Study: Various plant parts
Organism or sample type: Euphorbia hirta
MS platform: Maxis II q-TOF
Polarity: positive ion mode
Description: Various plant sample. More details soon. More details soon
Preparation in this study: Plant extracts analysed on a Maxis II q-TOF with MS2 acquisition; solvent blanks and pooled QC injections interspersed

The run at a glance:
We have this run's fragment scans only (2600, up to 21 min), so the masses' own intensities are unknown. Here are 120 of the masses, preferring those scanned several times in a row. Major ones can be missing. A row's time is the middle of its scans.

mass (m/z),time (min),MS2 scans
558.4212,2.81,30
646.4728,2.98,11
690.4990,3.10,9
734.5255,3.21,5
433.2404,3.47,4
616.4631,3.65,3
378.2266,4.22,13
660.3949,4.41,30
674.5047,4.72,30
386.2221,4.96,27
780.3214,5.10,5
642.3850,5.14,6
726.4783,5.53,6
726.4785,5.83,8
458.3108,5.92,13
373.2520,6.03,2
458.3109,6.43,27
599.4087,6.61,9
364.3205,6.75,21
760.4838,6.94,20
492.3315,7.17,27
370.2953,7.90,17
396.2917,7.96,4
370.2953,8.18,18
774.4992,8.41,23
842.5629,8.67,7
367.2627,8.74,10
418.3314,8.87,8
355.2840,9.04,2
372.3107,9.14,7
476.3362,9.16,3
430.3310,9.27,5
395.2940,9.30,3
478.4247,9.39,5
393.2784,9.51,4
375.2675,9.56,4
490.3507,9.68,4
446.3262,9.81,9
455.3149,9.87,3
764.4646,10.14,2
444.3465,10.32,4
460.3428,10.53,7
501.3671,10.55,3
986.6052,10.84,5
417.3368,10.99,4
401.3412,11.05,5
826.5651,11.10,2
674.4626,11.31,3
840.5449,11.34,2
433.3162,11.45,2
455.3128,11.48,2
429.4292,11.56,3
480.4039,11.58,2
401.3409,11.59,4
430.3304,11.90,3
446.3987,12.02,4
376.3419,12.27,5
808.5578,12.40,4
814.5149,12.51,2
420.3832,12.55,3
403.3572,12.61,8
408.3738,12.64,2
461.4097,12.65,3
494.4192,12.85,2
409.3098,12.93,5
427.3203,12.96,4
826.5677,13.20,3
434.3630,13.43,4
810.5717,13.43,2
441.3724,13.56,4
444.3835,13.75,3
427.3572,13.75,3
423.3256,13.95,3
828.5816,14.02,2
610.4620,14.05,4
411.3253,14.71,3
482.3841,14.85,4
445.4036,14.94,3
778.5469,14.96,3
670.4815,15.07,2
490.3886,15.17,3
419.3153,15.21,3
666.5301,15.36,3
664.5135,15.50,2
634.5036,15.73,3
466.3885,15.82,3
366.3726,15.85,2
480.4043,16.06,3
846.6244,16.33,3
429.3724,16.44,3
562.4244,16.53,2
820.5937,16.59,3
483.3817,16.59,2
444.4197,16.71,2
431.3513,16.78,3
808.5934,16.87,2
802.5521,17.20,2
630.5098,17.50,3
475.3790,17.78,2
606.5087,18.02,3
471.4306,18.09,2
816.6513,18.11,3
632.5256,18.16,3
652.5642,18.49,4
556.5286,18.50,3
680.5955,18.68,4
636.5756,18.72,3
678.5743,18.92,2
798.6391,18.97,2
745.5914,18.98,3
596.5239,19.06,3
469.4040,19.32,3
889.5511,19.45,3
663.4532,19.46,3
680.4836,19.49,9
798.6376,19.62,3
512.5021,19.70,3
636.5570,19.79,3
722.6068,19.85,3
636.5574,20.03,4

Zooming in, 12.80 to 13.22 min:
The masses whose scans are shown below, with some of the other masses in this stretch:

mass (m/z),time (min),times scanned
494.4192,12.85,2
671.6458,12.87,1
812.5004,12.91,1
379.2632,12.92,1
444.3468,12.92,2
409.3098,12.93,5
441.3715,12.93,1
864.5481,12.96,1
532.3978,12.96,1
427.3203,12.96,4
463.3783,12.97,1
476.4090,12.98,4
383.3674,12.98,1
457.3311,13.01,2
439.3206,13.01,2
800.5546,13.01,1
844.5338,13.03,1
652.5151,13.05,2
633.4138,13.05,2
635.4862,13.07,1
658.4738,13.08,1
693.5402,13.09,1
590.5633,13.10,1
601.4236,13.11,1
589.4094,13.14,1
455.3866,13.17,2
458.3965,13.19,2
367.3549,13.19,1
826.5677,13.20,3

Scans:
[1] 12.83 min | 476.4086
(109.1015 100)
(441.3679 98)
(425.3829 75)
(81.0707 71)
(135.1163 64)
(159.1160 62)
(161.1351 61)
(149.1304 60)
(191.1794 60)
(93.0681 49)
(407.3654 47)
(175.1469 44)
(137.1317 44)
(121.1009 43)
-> Ion C30H54NO3+, likely [M+NH4]+ of C30H50O3; structure open.

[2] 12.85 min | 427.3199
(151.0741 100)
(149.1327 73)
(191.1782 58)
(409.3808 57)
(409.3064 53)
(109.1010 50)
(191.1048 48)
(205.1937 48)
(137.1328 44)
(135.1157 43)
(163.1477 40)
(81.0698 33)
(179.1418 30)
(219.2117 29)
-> Ion C28H43O3+, likely [M+H]+ of C28H42O3; structure open. Confidence 0.90. Class: Prenol lipids.
Candidates for C28H42O3 [M+H]+, with the chance of each:
  13'-Hydroxy-gamma-tocotrienol, CC(=CCCC(C)=CCCC(C)=CCCC1(C)CCc2cc(O)c(C)c(C)c2O1)CO (0.10)
  not listed (0.90)
Annotated peaks:
  81.0698 = C6H9+
  109.1010 = C8H13+
  137.1328 = C10H17+
  151.0741 = C9H11O2+
  163.1477 = C12H19+
  179.1418 = C12H19O+
  191.1782 = C14H23+
  205.1937 = C15H25+

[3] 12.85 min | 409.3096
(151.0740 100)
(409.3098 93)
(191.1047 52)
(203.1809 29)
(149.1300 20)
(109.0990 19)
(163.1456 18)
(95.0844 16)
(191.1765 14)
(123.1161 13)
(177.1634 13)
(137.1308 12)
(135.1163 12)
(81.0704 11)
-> Appears at about the same time as scan 2, and together they fit one molecule, C28H42O3, as [M+H]+ there and [M+H-H2O]+ here. So this ion is probably C28H41O2+.
Annotated peaks:
  81.0704 = C6H9+
  95.0844 = C7H11+
  151.0740 = C9H11O2+
  177.1634 = C13H21+
  409.3098 = C28H41O2+ precursor

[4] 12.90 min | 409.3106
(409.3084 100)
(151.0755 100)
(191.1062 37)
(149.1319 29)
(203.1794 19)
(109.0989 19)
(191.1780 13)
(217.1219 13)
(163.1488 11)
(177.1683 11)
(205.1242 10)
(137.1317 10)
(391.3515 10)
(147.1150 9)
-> Appears at about the same time as scan 2, and the two masses fit one molecule, C28H42O3, as [M+H]+ there and [M+H-H2O]+ here. That would make the ion C28H41O2+.
Annotated peaks:
  137.1317 = C10H17+
  151.0755 = C9H11O2+
  191.1062 = C12H15O2+
  191.1780 = C14H23+
  203.1794 = C15H23+
  217.1219 = C14H17O2+
  409.3084 = C28H41O2+ precursor

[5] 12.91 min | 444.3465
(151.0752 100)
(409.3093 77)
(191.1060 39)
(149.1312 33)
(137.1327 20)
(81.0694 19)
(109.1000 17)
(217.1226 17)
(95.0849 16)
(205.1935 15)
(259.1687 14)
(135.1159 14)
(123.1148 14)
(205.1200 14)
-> Elutes with scan 2, and together they fit one molecule, C28H42O3, as [M+H]+ there and [M+NH4]+ here. The ion is then C28H46NO3+.
Annotated peaks:
  81.0694 = C6H9+
  95.0849 = C7H11+
  109.1000 = C8H13+
  137.1327 = C10H17+
  151.0752 = C9H11O2+
  191.1060 = C12H15O2+
  217.1226 = C14H17O2+
  259.1687 = C17H23O2+
  409.3093 = C28H41O2+

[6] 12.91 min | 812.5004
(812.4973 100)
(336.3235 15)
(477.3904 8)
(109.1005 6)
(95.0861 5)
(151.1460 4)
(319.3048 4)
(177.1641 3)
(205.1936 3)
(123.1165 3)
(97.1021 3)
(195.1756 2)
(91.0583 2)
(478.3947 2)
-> Fragments with one fitting formula: 109.1005 C8H13+.

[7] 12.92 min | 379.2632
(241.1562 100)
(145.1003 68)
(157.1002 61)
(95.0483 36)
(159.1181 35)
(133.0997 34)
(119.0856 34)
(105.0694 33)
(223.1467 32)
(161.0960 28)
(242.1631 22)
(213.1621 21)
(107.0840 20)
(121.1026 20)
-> Composition C26H35O2+; not identified further. Confidence 0.96.
Annotated peaks:
  95.0483 = C6H7O+
  105.0694 = C8H9+
  119.0856 = C9H11+
  145.1003 = C11H13+
  157.1002 = C12H13+
  161.0960 = C11H13O+
  223.1467 = C17H19+

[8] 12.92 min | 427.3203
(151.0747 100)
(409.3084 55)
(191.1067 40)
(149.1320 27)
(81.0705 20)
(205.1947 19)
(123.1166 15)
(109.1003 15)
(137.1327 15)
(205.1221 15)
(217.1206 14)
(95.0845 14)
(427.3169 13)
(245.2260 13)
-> Composition C28H43O3+; not identified further. Confidence 1.00. Class: Prenol lipids.
Annotated peaks:
  81.0705 = C6H9+
  95.0845 = C7H11+
  109.1003 = C8H13+
  137.1327 = C10H17+
  151.0747 = C9H11O2+
  191.1067 = C12H15O2+
  205.1221 = C13H17O2+
  205.1947 = C15H25+
  245.2260 = C18H29+
  409.3084 = C28H41O2+
  427.3169 = C28H43O3+ precursor

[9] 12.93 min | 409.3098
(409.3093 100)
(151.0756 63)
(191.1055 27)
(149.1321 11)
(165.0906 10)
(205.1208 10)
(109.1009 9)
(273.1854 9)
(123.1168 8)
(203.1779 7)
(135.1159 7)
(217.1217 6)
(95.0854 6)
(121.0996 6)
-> Elutes with scan 2, and the two masses fit one molecule, C28H42O3, as [M+H]+ there and [M+H-H2O]+ here. The ion is then C28H41O2+.
Annotated peaks:
  95.0854 = C7H11+
  109.1009 = C8H13+
  151.0756 = C9H11O2+
  165.0906 = C10H13O2+
  191.1055 = C12H15O2+
  205.1208 = C13H17O2+
  217.1217 = C14H17O2+
  409.3093 = C28H41O2+ precursor

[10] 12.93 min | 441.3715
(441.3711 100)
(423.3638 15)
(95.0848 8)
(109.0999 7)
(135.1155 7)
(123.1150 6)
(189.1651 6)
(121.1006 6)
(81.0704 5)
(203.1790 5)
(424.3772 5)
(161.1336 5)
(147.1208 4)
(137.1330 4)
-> Composition C30H49O2+; not identified further.

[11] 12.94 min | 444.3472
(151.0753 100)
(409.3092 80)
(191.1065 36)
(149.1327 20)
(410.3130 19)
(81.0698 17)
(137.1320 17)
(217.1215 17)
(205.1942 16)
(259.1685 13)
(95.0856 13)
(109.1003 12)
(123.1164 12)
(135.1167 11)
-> Elutes with scan 2, and together they fit one molecule, C28H42O3, as [M+H]+ there and [M+NH4]+ here. That would make the ion C28H46NO3+.
Annotated peaks:
  81.0698 = C6H9+
  95.0856 = C7H11+
  109.1003 = C8H13+
  137.1320 = C10H17+
  151.0753 = C9H11O2+
  191.1065 = C12H15O2+
  205.1942 = C15H25+
  217.1215 = C14H17O2+
  259.1685 = C17H23O2+
  409.3092 = C28H41O2+

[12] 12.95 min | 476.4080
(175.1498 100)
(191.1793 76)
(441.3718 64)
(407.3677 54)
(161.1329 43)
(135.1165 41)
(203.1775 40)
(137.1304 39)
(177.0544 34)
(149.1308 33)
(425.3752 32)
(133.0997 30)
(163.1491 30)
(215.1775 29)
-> Composition C30H54NO3+; not identified further. A better scan would help confirm this.

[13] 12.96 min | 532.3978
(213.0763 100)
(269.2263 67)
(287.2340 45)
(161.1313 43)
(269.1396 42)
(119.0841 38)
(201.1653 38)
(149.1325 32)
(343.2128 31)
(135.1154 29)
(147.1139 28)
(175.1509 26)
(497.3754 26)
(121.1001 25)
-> Composition C32H54NO5+; not identified further.

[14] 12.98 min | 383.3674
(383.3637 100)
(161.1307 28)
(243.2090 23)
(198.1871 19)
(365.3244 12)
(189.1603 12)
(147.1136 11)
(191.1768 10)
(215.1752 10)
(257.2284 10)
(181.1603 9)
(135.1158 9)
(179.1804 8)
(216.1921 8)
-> Not annotated.

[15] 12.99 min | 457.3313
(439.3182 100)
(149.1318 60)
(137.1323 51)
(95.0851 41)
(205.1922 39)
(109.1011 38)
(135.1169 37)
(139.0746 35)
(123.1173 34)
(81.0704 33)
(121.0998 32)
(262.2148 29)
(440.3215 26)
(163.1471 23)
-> Ion C29H45O4+, likely [M+H]+ of C29H44O4; structure open. Confidence 0.83.
Annotated peaks:
  81.0704 = C6H9+
  95.0851 = C7H11+
  109.1011 = C8H13+
  137.1323 = C10H17+
  139.0746 = C8H11O2+
  163.1471 = C12H19+
  439.3182 = C29H43O3+

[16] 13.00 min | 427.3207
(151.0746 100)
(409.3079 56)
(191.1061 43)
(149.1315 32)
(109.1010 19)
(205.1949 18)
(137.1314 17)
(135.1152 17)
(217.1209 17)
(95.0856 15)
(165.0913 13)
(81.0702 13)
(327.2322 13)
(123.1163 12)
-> Composition C28H43O3+; not identified further. Confidence 1.00. Class: Prenol lipids.
Annotated peaks:
  81.0702 = C6H9+
  95.0856 = C7H11+
  109.1010 = C8H13+
  137.1314 = C10H17+
  151.0746 = C9H11O2+
  165.0913 = C10H13O2+
  191.1061 = C12H15O2+
  205.1949 = C15H25+
  217.1209 = C14H17O2+
  327.2322 = C22H31O2+
  409.3079 = C28H41O2+

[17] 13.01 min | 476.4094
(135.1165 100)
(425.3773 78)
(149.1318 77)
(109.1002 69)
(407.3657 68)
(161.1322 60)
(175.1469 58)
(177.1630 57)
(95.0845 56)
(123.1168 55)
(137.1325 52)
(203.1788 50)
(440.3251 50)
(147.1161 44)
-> Ion C30H54NO3+, likely [M+NH4]+ of C30H50O3; structure open. Confidence 0.95.
Annotated peaks:
  95.0845 = C7H11+
  109.1002 = C8H13+
  137.1325 = C10H17+
  147.1161 = C11H15+
  175.1469 = C13H19+
  177.1630 = C13H21+
  203.1788 = C15H23+

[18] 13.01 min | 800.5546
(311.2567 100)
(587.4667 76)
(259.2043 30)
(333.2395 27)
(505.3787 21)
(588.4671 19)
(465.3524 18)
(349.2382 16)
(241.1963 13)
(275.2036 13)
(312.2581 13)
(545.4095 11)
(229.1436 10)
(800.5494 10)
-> No annotation.

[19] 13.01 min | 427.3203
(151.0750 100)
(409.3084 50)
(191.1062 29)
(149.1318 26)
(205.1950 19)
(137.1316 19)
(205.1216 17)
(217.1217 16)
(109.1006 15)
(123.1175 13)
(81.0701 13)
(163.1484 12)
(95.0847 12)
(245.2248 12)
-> Composition C28H43O3+; not identified further. Confidence 1.00. Class: Prenol lipids.
Annotated peaks:
  81.0701 = C6H9+
  95.0847 = C7H11+
  109.1006 = C8H13+
  137.1316 = C10H17+
  151.0750 = C9H11O2+
  163.1484 = C12H19+
  191.1062 = C12H15O2+
  205.1216 = C13H17O2+
  205.1950 = C15H25+
  217.1217 = C14H17O2+
  245.2248 = C18H29+
  409.3084 = C28H41O2+

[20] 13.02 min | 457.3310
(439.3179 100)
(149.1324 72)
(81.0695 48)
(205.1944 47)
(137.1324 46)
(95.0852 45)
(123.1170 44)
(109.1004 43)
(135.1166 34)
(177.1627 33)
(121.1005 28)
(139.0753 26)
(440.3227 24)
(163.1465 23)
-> Composition C29H45O4+; not identified further. Confidence 1.00.
Annotated peaks:
  81.0695 = C6H9+
  95.0852 = C7H11+
  109.1004 = C8H13+
  137.1324 = C10H17+
  139.0753 = C8H11O2+
  177.1627 = C13H21+
  205.1944 = C15H25+
  439.3179 = C29H43O3+

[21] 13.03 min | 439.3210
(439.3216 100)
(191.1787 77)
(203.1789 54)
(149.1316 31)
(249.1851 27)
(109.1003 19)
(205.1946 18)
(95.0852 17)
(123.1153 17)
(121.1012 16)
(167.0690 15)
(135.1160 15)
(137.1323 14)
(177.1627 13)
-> Elutes with scan 15, and the two masses fit one molecule, C29H44O4, as [M+H]+ there and [M+H-H2O]+ here. So this ion is probably C29H43O3+.
Annotated peaks:
  95.0852 = C7H11+
  109.1003 = C8H13+
  137.1323 = C10H17+
  167.0690 = C9H11O3+
  177.1627 = C13H21+
  191.1787 = C14H23+
  203.1789 = C15H23+
  205.1946 = C15H25+
  249.1851 = C16H25O2+
  439.3216 = C29H43O3+ precursor

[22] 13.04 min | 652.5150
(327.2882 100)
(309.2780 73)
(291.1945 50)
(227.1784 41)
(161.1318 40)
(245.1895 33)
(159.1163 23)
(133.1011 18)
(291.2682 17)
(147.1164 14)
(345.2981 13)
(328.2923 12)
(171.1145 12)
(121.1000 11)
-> Ranked ion formulas (unconfirmed): C38H70NO7+, score 0.75. The first would be C38H69NO7 as [M+H]+. If C38H70NO7+: fragments: 345.2981 C20H41O4+, 327.2882 C20H39O3+, 309.2780 C20H37O2+, 291.2682 C20H35O+, 291.1945 C18H27O3+, 245.1895 C17H25O+, 227.1784 C17H23+, 159.1163 C12H15+, 147.1164 C11H15+.

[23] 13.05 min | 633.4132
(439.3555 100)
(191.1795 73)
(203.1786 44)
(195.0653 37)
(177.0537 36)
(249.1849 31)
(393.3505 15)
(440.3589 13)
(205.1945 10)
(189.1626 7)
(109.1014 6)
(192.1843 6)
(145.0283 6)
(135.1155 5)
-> Tentatively COc1cc(C=CC(=O)OC2CCC3(C)C(CCC4(C)C3CC=C3C5CC(C)(C)CCC5(C(=O)O)CCC34C)C2(C)C)ccc1O or a related isomer (C40H56O6, [M+H]+). Confidence 0.51. Class: Prenol lipids.
Annotated peaks:
  109.1014 = C8H13+
  145.0283 = C9H5O2+
  177.0537 = C10H9O3+
  189.1626 = C14H21+
  191.1795 = C14H23+
  195.0653 = C10H11O4+
  203.1786 = C15H23+
  205.1945 = C15H25+
  249.1849 = C16H25O2+
  393.3505 = C29H45+
  439.3555 = C30H47O2+

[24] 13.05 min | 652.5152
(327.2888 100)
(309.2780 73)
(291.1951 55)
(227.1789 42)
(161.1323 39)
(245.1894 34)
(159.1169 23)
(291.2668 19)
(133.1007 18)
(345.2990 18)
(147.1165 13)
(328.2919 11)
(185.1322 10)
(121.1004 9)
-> Ranked ion formulas (unconfirmed): C38H70NO7+, score 0.65. If C38H70NO7+: fragment formulas: 345.2990 C20H41O4+, 327.2888 C20H39O3+, 309.2780 C20H37O2+, 291.2668 C20H35O+, 291.1951 C18H27O3+, 245.1894 C17H25O+, 227.1789 C17H23+, 185.1322 C14H17+, 159.1169 C12H15+, 147.1165 C11H15+.

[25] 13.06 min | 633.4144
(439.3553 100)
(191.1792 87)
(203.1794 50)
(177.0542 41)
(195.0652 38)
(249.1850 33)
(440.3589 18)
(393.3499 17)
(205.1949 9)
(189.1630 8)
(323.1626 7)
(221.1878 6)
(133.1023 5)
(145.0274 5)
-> Tentatively COc1cc(C=CC(=O)OC2CCC3(C)C(CCC4(C)C3CC=C3C5CC(C)(C)CCC5(C(=O)O)CCC34C)C2(C)C)ccc1O or a related isomer (C40H56O6, [M+H]+). Confidence 0.51. Class: Prenol lipids.
Annotated peaks:
  145.0274 = C9H5O2+
  177.0542 = C10H9O3+
  189.1630 = C14H21+
  191.1792 = C14H23+
  195.0652 = C10H11O4+
  203.1794 = C15H23+
  205.1949 = C15H25+
  249.1850 = C16H25O2+
  323.1626 = C21H23O3+
  393.3499 = C29H45+
  439.3553 = C30H47O2+

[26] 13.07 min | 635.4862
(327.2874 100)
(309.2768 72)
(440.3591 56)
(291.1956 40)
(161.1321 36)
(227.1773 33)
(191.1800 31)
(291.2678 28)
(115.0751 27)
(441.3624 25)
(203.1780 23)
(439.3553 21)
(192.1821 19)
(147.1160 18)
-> Fragments with one fitting formula: 147.1160 C11H15+, 115.0751 C6H11O2+.

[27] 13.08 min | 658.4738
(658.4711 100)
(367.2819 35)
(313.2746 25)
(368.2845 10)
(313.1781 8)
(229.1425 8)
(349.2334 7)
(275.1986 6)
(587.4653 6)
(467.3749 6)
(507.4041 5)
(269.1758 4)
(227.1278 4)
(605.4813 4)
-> Best ion formula, uncertain: C32H68NO12+. The call may need more than this one scan.

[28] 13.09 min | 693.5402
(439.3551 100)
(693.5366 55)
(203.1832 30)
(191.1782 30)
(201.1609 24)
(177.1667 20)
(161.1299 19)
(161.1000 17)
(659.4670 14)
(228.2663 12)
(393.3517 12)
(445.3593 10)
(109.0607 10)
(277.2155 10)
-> Unassigned.

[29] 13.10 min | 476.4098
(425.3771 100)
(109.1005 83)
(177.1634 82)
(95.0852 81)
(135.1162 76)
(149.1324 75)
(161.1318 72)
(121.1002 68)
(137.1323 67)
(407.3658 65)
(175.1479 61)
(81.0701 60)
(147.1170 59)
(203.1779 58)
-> Ion C30H54NO3+, likely [M+NH4]+ of C30H50O3; structure open. Confidence 0.96.
Annotated peaks:
  81.0701 = C6H9+
  95.0852 = C7H11+
  109.1005 = C8H13+
  137.1323 = C10H17+
  147.1170 = C11H15+
  175.1479 = C13H19+
  177.1634 = C13H21+

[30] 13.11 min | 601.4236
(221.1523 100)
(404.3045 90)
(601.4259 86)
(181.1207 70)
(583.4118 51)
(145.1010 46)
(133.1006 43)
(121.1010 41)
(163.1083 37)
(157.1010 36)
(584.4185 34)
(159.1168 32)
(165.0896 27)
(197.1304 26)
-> Composition C40H57O4+; not identified further. Confidence 1.00. Class: Prenol lipids.
Annotated peaks:
  145.1010 = C11H13+
  157.1010 = C12H13+
  159.1168 = C12H15+
  221.1523 = C14H21O2+
  583.4118 = C40H55O3+
  601.4259 = C40H57O4+ precursor

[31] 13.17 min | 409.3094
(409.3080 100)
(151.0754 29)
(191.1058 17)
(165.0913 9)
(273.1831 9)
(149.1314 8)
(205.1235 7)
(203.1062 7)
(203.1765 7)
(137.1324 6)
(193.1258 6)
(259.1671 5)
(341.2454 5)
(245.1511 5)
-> This mass peaks at the same time as that of scan 2, and the two masses fit one molecule, C28H42O3, as [M+H]+ there and [M+H-H2O]+ here. That would make the ion C28H41O2+.
Candidates, with the chance of each:
  CC(C)=CCCC(C)=CCCC(C)=CCCC1(C)C=Cc2cc(O)c(C)c(C)c2O1 as [M+H]+ (0.19)
  CC(C)=CCCC(C)=CCCC(C)=CCCC(C)=CCC1=CC(=O)C(C)=C(C)C1=O as [M+H]+ (0.08)
  13'-Hydroxy-gamma-tocotrienol, CC(=CCCC(C)=CCCC(C)=CCCC1(C)CCc2cc(O)c(C)c(C)c2O1)CO as [M+H-H2O]+ (0.06)
  COc1cc(C)c2c(c1)C=CC(C)(CCC=C(C)CCC=C(C)CCC=C(C)C)O2 as [M+H]+ (in silico) (0.03)
  not listed (0.64)
Annotated peaks:
  137.1324 = C10H17+
  151.0754 = C9H11O2+
  165.0913 = C10H13O2+
  191.1058 = C12H15O2+
  203.1062 = C13H15O2+
  341.2454 = C23H33O2+
  409.3080 = C28H41O2+ precursor

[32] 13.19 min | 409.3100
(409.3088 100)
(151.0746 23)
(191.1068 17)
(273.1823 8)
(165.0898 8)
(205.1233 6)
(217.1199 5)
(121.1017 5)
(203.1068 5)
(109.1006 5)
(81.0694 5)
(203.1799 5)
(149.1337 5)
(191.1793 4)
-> This mass peaks at the same time as that of scan 2, and the two masses fit one molecule, C28H42O3, as [M+H]+ there and [M+H-H2O]+ here. So this ion is probably C28H41O2+.
Annotated peaks:
  81.0694 = C6H9+
  109.1006 = C8H13+
  151.0746 = C9H11O2+
  165.0898 = C10H13O2+
  191.1068 = C12H15O2+
  191.1793 = C14H23+
  203.1068 = C13H15O2+
  203.1799 = C15H23+
  409.3088 = C28H41O2+ precursor

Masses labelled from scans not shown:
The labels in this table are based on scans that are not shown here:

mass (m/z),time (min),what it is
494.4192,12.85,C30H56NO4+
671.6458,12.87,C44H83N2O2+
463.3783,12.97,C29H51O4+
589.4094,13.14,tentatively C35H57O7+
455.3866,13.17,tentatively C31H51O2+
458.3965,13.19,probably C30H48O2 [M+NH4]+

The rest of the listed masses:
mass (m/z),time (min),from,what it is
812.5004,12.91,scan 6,no label
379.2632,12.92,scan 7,C26H35O2+
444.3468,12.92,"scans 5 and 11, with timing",probably [M+NH4]+ of the molecule that gives 427.3203 (C28H42O3)
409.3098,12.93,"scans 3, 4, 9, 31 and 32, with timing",probably [M+H-H2O]+ of the molecule that gives 427.3203 (C28H42O3)
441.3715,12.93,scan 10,probably C30H49O2+
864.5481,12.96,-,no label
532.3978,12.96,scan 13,probably C32H54NO5+
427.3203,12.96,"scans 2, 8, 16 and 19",probably C28H42O3 [M+H]+
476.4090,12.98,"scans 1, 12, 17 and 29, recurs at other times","probably C30H50O3 [M+NH4]+ (perhaps background, or a peak's tail)"
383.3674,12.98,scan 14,no label
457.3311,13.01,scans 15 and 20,probably C29H44O4 [M+H]+
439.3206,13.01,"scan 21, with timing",probably [M+H-H2O]+ of the molecule that gives 457.3311 (C29H44O4)
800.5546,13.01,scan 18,no label
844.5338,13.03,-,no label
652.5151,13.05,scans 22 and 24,no label
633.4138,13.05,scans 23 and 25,"tentatively COc1cc(C=CC(=O)OC2CCC3(C)C(CCC4(C)C3CC=C3C5CC(C)(C)CCC5(C(=O)O)CCC34C)C2(C)C)ccc1O or an isomer, C40H56O6 [M+H]+"
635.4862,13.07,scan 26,no label
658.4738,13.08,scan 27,tentatively C32H68NO12+
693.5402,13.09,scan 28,no label
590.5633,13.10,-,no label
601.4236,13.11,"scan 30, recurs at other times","C40H57O4+ (perhaps background, or a peak's tail)"
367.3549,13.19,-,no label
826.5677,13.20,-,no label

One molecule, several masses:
- At 12.96 min, 3 masses probably come from one molecule, C28H42O3: 427.3203 [M+H]+, 444.3468 [M+NH4]+ and 409.3098 [M+H-H2O]+.
- At 13.01 min, 2 masses probably come from one molecule, C29H44O4: 457.3311 [M+H]+ and 439.3206 [M+H-H2O]+.